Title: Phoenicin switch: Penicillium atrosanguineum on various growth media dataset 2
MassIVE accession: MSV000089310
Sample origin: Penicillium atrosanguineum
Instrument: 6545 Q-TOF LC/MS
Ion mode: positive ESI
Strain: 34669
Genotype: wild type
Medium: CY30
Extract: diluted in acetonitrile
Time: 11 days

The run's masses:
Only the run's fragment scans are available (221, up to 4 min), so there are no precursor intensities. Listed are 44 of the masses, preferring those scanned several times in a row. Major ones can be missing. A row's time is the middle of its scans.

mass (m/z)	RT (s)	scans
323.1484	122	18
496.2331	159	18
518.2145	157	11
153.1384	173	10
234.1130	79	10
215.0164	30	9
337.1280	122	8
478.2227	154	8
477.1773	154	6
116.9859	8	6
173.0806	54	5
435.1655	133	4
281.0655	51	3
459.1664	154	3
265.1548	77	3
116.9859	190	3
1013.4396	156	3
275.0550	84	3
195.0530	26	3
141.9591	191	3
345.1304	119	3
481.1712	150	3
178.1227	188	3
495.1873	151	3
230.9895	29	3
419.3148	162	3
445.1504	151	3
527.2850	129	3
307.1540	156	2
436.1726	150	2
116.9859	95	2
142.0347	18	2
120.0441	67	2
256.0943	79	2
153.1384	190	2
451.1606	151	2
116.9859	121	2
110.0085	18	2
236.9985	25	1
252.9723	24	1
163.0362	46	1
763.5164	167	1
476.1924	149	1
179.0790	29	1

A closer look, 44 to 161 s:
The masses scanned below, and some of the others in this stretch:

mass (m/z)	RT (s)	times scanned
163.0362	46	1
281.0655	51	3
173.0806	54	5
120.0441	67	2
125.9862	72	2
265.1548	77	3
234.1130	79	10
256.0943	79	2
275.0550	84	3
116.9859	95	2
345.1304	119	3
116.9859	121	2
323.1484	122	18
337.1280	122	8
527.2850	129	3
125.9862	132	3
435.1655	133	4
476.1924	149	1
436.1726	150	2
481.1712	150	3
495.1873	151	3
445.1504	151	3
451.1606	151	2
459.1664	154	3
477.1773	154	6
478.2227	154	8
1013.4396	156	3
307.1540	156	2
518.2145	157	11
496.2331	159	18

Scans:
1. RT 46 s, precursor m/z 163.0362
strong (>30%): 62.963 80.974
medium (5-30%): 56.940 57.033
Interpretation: Tentative composition C7H8NaO3+. Another ion of the same compound would help confirm this. Some main peaks are unassigned, so the spectrum may be mixed.

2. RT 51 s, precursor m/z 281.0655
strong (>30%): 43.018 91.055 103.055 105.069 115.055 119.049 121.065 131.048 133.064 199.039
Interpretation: Ion C13H13O7+, likely [M+H]+ of C13H12O7; structure open.
Assigned peaks:
m/z 43.018 C2H3O+
m/z 91.055 C7H7+ loss of C6H6O7
m/z 103.055 C8H7+ loss of C5H6O7
m/z 105.069 C8H9+ loss of C5H4O7
m/z 115.055 C9H7+ loss of C4H6O7
m/z 119.049 C8H7O+ loss of C5H6O6
m/z 121.065 C8H9O+ loss of C5H4O6
m/z 131.048 C9H7O+ loss of C4H6O6
m/z 133.064 C9H9O+ loss of C4H4O6
m/z 199.039 C12H7O3+

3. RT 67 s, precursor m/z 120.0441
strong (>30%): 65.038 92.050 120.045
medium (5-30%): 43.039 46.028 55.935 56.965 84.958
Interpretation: Tentatively 2-Hydroxybenzonitrile, N#Cc1ccccc1O (C7H5NO, [M+H]+).
Assigned peaks:
m/z 65.038 C5H5+ loss of C2HNO
m/z 92.050 C6H6N+ loss of CO
m/z 120.045 C7H6NO+ precursor
Candidates for C7H5NO [M+H]+, with the chance of each:
2-Hydroxybenzonitrile, N#Cc1ccccc1O (0.56)
4-Hydroxybenzonitrile, N#Cc1ccc(O)cc1 (0.10)
Anthranil, c1ccc2nocc2c1 (0.07)
none of these (0.27)

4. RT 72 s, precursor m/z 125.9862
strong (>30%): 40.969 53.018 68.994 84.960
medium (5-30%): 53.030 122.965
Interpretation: Reads as inorganic or metal-containing ion. A better scan would help confirm this.

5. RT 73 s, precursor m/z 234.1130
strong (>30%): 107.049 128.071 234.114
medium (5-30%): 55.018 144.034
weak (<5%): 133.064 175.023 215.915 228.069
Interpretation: Composition C13H16NO3+; not identified further. A better scan would help confirm this.
Assigned peaks:
m/z 55.018 C3H3O+ loss of C10H13NO2
m/z 107.049 C7H7O+ loss of C6H9NO2
m/z 128.071 C6H10NO2+ loss of C7H6O
m/z 133.064 C9H9O+ loss of C4H7NO2
m/z 234.114 C13H16NO3+ precursor

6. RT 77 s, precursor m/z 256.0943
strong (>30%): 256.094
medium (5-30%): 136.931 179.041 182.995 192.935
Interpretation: Composition C13H15NNaO3+; not identified further. Another ion of the same compound would help confirm this.

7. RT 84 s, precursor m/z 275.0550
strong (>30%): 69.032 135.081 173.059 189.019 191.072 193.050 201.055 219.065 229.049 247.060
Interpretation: Reads as metal adduct ion.

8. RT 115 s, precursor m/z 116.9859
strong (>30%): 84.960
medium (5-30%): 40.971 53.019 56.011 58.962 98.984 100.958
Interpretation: Reads as inorganic or metal-containing ion.

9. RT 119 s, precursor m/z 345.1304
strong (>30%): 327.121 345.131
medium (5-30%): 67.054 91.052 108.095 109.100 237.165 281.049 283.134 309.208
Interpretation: Ion C17H22NaO6+, likely [M+Na]+ of C17H22O6; structure open. Another ion of the same compound would help confirm this.
Assigned peaks:
m/z 67.054 C5H7+
m/z 327.121 C17H20NaO5+ loss of H2O
m/z 345.131 C17H22NaO6+ precursor

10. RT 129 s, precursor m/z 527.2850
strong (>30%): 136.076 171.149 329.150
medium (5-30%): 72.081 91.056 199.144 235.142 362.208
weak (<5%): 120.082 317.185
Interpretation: Ion C28H39N4O6+, likely [M+H]+ of C28H38N4O6; structure open. A better scan would help confirm this.
Assigned peaks:
m/z 72.081 C4H10N+
m/z 91.056 C7H7+
m/z 120.082 C8H10N+
m/z 136.076 C8H10NO+
m/z 171.149 C9H19N2O+
m/z 199.144 C10H19N2O2+
m/z 317.185 C18H25N2O3+
m/z 329.150 C18H21N2O4+ loss of C10H18N2O2
Candidates for C28H38N4O6 [M+H]+, with the chance of each:
CC(C)C(N)C(=O)NC(Cc1ccc(O)cc1)C(=O)NC(Cc1ccccc1)C(=O)NC(C(=O)O)C(C)C (in silico) (0.16)
none of these (0.84)

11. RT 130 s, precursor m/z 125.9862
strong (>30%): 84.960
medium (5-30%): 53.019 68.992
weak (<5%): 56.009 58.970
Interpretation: Reads as inorganic or metal-containing ion. A better scan would help confirm this.

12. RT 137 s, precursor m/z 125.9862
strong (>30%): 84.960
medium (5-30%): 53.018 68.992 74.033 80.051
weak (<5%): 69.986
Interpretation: Reads as inorganic or metal-containing ion. A better scan would help confirm this.

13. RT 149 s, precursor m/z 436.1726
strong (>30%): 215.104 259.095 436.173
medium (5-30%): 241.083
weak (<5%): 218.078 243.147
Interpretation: Tentative formulas, best first: C25H26NO6+ 0.28; C23H27NNaO6+ 0.17. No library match.

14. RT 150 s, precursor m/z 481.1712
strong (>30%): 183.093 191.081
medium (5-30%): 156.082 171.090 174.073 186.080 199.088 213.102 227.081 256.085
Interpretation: Ion C24H25N4O7+, likely [M+H]+ of C24H24N4O7; structure open.
Assigned peaks:
m/z 156.082 C11H10N+
m/z 171.090 C11H11N2+
m/z 183.093 C12H11N2+
m/z 191.081 C10H11N2O2+
m/z 199.088 C12H11N2O+
m/z 213.102 C13H13N2O+
m/z 227.081 C13H11N2O2+
m/z 256.085 C17H10N3+

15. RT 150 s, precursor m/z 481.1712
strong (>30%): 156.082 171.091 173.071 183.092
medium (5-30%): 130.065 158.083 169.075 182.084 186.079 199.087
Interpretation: Probably not a sample metabolite as such: calcium adduct ion, CaC14H36N3O10Cl+.

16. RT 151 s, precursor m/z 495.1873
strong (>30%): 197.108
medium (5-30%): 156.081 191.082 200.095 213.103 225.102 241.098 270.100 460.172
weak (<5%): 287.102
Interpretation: Tentative composition C25H27N4O7+. Another ion of the same compound would help confirm this.
Assigned peaks:
m/z 156.081 C11H10N+
m/z 191.082 C10H11N2O2+
m/z 197.108 C13H13N2+
m/z 213.103 C13H13N2O+
m/z 225.102 C14H13N2O+
m/z 270.100 C18H12N3+
m/z 287.102 C15H15N2O4+

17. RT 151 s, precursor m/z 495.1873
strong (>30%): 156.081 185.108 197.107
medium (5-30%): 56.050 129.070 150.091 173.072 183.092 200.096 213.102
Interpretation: Tentative composition C25H27N4O7+. A better scan would help confirm this.
Assigned peaks:
m/z 56.050 C3H6N+
m/z 129.070 C10H9+
m/z 150.091 C9H12NO+
m/z 156.081 C11H10N+
m/z 173.072 C10H9N2O+
m/z 183.092 C12H11N2+
m/z 185.108 C12H13N2+
m/z 197.107 C13H13N2+
m/z 213.102 C13H13N2O+

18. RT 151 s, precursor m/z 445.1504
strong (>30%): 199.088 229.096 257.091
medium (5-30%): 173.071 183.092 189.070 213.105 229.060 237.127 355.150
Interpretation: Appears at about the same time as scan 14, and the two masses fit one molecule, C24H24N4O7, as [M+H]+ there and [M+H-2H2O]+ here. The ion is then C24H21N4O5+.
Assigned peaks:
m/z 173.071 C10H9N2O+
m/z 183.092 C12H11N2+
m/z 189.070 C15H9+
m/z 199.088 C12H11N2O+
m/z 229.060 C12H9N2O3+
m/z 229.096 C13H13N2O2+
m/z 237.127 C17H17O+
m/z 257.091 C14H13N2O3+ loss of C10H8N2O2

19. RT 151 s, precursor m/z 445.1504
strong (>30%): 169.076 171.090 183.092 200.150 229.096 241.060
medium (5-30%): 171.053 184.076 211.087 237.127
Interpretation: Comes out with scan 14, and together they fit one molecule, C24H24N4O7, as [M+H]+ there and [M+H-2H2O]+ here. That would make the ion C24H21N4O5+.
Assigned peaks:
m/z 169.076 C11H9N2+
m/z 171.053 C10H7N2O+
m/z 171.090 C11H11N2+
m/z 183.092 C12H11N2+
m/z 184.076 C12H10NO+
m/z 211.087 C13H11N2O+
m/z 229.096 C13H13N2O2+
m/z 237.127 C17H17O+
m/z 241.060 C13H9N2O3+
Candidates for C24H20N4O5 [M+H]+, with the chance of each:
CC(=O)N1C(C)C(=O)N2c3ccccc3C3(CC(n4cnc5ccccc5c4=O)C(=O)O3)C21 (0.10)
CC(=O)c1nc2ccccc2c(=O)n1C1CC2(OC1=O)c1ccccc1N1C(=O)C(C)NC12 (in silico) (0.07)
none of these (0.83)

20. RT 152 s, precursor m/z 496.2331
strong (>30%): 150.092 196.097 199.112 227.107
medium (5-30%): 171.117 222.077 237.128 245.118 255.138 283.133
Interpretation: Tentative composition C28H34NO7+.
Assigned peaks:
m/z 150.092 C9H12NO+
m/z 171.117 C13H15+
m/z 196.097 C10H14NO3+
m/z 199.112 C14H15O+
m/z 222.077 C11H12NO4+
m/z 227.107 C15H15O2+
m/z 237.128 C17H17O+
m/z 245.118 C15H17O3+
m/z 255.138 C17H19O2+
m/z 283.133 C18H19O3+

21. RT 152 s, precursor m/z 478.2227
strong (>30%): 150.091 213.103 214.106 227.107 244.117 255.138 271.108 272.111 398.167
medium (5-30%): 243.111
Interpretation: Ion C28H32NO6+, likely [M+H]+ of C28H31NO6; structure open. A better scan would help confirm this.
Assigned peaks:
m/z 150.091 C9H12NO+
m/z 214.106 C10H16NO4+
m/z 227.107 C15H15O2+
m/z 244.117 C11H18NO5+
m/z 255.138 C17H19O2+
m/z 271.108 C20H15O+
m/z 272.111 C12H18NO6+

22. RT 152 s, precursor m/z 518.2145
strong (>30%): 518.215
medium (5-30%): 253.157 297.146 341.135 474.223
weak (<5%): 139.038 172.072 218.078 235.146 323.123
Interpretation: Tentative composition C28H33NNaO7+.
Assigned peaks:
m/z 172.072 C9H11NNaO+
m/z 474.223 C27H33NNaO5+ loss of CO2
m/z 518.215 C28H33NNaO7+ precursor

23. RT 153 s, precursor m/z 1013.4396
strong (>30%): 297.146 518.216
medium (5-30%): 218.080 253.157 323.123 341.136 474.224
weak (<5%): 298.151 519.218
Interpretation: Tentative composition C56H66N2NaO14+.

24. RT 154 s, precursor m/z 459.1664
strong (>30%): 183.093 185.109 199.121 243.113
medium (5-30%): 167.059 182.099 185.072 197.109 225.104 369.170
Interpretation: Ion C25H23N4O5+, likely [M+H]+ of C25H22N4O5; structure open.
Assigned peaks:
m/z 167.059 C11H7N2+
m/z 183.093 C12H11N2+
m/z 185.072 C11H9N2O+
m/z 185.109 C12H13N2+
m/z 197.109 C13H13N2+
m/z 199.121 C13H15N2+
m/z 243.113 C14H15N2O2+
m/z 369.170 C23H21N4O+ loss of C2H2O4
Candidates, with the chance of each:
CC(=O)c1nc2ccccc2c(=O)n1C1CC2(OC1=O)c1ccccc1N1C(=O)C(C)(C)NC12 as [M+H]+ (0.28)
CC(=O)N1C2N(C(=O)C1(C)C)c1ccccc1C21CC(n2cnc3ccccc3c2=O)C(=O)O1 as [M+H]+ (in silico) (0.05)
CC(=O)c1nc2ccccc2c(=O)n1C(CC1(O)c2ccccc2N2C(=O)C(C)(C)NC21)C(=O)O as [M+H-H2O]+ (0.04)
none of these (0.63)

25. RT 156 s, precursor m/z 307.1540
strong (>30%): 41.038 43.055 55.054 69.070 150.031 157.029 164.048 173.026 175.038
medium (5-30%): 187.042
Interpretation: Tentative composition C17H23O5+.
Assigned peaks:
m/z 41.038 C3H5+
m/z 43.055 C3H7+
m/z 55.054 C4H7+
m/z 69.070 C5H9+
m/z 175.038 C10H7O3+ loss of C7H16O2

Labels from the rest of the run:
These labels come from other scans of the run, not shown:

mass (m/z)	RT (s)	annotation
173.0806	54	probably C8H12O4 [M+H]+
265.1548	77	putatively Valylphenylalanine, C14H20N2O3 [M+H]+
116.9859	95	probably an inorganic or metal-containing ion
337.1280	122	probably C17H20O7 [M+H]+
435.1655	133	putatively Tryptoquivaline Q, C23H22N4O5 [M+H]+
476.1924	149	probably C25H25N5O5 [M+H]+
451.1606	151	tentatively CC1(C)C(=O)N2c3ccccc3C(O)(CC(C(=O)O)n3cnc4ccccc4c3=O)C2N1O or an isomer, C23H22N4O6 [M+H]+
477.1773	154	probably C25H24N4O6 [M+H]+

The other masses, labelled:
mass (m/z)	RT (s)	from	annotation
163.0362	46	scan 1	tentatively C7H8NaO3+ (the spectrum may be mixed)
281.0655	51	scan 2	probably C13H12O7 [M+H]+
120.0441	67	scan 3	tentatively 2-Hydroxybenzonitrile, C7H5NO [M+H]+
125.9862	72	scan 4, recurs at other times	probably an inorganic or metal-containing ion (perhaps background, or a peak's tail)
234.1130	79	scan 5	probably C13H16NO3+
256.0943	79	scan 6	probably C13H15NNaO3+
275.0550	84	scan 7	probably a metal adduct ion
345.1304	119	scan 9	probably C17H22O6 [M+Na]+
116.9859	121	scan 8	probably an inorganic or metal-containing ion
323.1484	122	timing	probably [M+H]+ of the molecule that gives 345.1304 (C17H22O6)
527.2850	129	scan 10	probably C28H38N4O6 [M+H]+
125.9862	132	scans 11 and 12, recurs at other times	probably an inorganic or metal-containing ion (perhaps background, or a peak's tail)
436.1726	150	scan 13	not assigned
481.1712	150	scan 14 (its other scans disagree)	probably C24H24N4O7 [M+H]+
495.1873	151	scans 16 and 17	tentatively C25H27N4O7+
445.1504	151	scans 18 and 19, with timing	probably [M+H-2H2O]+ of the molecule that gives 481.1712 (C24H24N4O7)
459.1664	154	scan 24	probably C25H22N4O5 [M+H]+
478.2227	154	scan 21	probably C28H31NO6 [M+H]+
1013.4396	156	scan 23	tentatively C56H66N2NaO14+
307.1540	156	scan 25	tentatively C17H23O5+
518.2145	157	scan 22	tentatively C28H33NNaO7+
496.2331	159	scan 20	tentatively C28H34NO7+

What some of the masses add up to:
- At 119 s, 2 masses probably come from one molecule, C17H22O6: 345.1304 [M+Na]+ and 323.1484 [M+H]+.
- At 150 s, 2 masses probably come from one molecule, C24H24N4O7: 481.1712 [M+H]+ and 445.1504 [M+H-2H2O]+.